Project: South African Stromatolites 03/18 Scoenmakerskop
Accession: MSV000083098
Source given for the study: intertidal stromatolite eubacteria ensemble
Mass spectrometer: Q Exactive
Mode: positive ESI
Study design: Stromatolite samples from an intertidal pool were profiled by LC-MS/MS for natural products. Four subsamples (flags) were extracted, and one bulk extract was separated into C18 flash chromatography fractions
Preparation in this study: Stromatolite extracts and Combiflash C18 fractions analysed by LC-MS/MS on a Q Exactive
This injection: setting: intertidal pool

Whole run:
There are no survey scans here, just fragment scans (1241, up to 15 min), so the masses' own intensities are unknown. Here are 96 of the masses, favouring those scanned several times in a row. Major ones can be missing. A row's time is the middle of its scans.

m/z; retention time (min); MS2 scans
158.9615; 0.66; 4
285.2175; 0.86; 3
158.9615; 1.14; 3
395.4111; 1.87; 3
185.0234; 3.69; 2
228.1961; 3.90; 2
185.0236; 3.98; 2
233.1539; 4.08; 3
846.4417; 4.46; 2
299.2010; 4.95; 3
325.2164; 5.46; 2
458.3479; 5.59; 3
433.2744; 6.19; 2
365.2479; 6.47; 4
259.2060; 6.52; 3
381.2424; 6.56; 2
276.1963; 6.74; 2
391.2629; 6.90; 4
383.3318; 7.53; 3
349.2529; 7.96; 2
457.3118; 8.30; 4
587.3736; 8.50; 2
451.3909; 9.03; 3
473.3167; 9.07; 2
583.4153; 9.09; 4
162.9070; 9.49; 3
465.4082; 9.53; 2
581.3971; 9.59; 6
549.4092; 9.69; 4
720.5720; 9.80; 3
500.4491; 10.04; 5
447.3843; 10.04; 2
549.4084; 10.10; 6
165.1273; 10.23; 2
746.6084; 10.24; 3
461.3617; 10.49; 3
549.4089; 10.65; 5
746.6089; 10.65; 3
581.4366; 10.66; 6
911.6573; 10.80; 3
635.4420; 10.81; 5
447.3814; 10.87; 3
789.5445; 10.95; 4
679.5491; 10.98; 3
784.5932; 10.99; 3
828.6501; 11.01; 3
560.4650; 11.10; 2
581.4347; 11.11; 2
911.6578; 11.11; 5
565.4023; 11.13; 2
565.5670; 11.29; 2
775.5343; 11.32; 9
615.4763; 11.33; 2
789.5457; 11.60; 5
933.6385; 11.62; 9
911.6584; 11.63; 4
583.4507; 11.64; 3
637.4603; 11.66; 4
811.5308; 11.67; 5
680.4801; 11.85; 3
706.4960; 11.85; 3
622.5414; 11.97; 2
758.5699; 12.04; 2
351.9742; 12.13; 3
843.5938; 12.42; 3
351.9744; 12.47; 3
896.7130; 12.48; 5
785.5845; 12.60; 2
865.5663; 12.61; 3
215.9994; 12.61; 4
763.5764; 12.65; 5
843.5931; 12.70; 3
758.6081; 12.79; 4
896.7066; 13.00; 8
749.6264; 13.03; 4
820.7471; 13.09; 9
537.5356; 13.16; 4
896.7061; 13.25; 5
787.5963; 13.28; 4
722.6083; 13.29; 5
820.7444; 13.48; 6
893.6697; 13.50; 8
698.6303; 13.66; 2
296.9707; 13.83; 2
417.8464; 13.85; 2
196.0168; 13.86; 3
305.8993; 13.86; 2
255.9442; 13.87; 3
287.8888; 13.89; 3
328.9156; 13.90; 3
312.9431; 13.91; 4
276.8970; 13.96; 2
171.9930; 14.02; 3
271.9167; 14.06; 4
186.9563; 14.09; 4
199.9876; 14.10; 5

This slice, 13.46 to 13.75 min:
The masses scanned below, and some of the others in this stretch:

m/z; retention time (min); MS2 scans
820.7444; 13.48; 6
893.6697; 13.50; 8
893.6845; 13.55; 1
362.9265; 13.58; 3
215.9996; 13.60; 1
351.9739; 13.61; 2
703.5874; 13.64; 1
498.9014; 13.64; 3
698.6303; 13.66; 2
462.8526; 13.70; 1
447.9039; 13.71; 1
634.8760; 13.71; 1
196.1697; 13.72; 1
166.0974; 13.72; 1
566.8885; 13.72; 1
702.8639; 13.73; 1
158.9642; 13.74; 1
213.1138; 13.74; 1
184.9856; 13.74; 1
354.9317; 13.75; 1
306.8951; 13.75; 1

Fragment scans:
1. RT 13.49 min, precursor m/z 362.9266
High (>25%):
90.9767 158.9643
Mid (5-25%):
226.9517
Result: Likely salt cluster ion. Estimated probability 0.94.

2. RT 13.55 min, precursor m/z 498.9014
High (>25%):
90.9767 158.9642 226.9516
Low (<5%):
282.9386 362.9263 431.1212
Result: Likely salt cluster ion. Estimated probability 0.96.

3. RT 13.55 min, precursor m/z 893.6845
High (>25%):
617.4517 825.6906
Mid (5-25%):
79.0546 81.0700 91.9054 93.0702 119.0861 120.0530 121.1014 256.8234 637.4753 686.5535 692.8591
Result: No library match. No formula scored well. By mass alone: 121.1014 C9H13+, 119.0861 C9H11+, 93.0702 C7H9+, 81.0700 C6H9+, 79.0546 C6H7+.

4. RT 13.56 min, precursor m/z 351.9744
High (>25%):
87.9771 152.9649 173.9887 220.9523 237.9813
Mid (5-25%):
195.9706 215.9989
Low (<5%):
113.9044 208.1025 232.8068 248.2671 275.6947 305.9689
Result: Likely inorganic or metal-containing ion. Estimated probability 0.80.

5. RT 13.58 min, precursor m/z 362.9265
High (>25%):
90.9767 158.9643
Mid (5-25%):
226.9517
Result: Likely salt cluster ion. Estimated probability 0.94.

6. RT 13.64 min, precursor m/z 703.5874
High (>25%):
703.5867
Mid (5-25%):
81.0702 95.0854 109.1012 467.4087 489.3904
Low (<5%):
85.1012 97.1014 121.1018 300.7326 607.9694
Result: C42H80NaO6+; most likely C42H80O6 as [M+Na]+. No structure assigned. Estimated probability 0.93. Class: Glycerolipids.
Peak formulas, by exact mass: 81.0702 = C6H9+; 85.1012 = C6H13+; 95.0854 = C7H11+; 97.1014 = C7H13+; 109.1012 = C8H13+; 121.1018 = C9H13+; 489.3904 = C29H54NaO4+; 703.5867 = precursor

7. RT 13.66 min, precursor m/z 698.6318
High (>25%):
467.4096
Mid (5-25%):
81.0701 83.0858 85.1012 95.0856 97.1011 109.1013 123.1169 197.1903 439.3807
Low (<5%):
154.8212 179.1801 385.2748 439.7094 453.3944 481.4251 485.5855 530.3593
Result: Appears at about the same time as scan 6, and the two masses fit one molecule, C42H80O6, as [M+Na]+ there and [M+NH4]+ here. [M+NH4]+ of TG 39:0, C42H80O6 (rule-based lipid annotation). Only the total of carbons and double bonds is known.
Peak formulas, by exact mass: 81.0701 = C6H9+; 83.0858 = C6H11+; 85.1012 = C6H13+; 95.0856 = C7H11+; 97.1011 = C7H13+; 109.1013 = C8H13+; 123.1169 = C9H15+; 197.1903 = C13H25O+; 467.4096 = C29H55O4+

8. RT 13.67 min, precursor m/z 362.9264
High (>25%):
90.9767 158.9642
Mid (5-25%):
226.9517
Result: Likely salt cluster ion. Estimated probability 0.94.

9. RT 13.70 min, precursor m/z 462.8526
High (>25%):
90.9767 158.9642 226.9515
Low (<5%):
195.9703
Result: Probably not a sample metabolite as such: salt cluster ion, C4H8O10Cl2Na6K+. Estimated probability 0.87.

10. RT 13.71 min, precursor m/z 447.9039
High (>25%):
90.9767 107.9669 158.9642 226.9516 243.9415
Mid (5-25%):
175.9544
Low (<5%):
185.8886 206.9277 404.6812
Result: Likely inorganic or metal-containing ion. Estimated probability 0.80.

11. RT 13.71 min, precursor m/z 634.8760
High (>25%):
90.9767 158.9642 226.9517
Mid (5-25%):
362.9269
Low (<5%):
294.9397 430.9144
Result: Likely salt cluster ion. Estimated probability 0.80.

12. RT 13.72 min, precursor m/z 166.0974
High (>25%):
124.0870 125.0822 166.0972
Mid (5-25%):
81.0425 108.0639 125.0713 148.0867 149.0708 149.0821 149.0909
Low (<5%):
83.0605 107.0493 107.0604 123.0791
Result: C8H12N3O+; most likely C8H11N3O as [M+H]+. No structure assigned.

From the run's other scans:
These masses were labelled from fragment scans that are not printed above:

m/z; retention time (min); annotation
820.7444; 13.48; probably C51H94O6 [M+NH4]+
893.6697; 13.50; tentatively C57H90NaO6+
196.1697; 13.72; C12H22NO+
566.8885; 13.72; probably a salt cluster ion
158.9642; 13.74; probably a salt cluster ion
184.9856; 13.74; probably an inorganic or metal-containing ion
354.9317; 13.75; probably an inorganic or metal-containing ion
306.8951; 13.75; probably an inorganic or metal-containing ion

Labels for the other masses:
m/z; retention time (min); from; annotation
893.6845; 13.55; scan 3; not assigned
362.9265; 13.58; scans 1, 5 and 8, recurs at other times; probably a salt cluster ion (perhaps background, or a peak's tail)
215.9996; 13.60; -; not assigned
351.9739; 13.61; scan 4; probably an inorganic or metal-containing ion
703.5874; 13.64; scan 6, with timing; probably [M+Na]+ of the molecule that gives 698.6303 (TG 39:0)
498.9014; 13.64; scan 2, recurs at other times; probably a salt cluster ion (perhaps background, or a peak's tail)
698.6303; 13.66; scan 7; TG 39:0, C42H80O6 [M+NH4]+
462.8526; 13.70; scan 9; probably a salt cluster ion
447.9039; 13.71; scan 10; probably an inorganic or metal-containing ion
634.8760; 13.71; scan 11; probably a salt cluster ion
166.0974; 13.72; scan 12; probably C8H11N3O [M+H]+
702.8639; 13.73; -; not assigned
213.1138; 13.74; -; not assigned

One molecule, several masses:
- At 13.66 min, 2 masses probably come from one molecule, TG 39:0 (C42H80O6): 698.6303 [M+NH4]+ and 703.5874 [M+Na]+.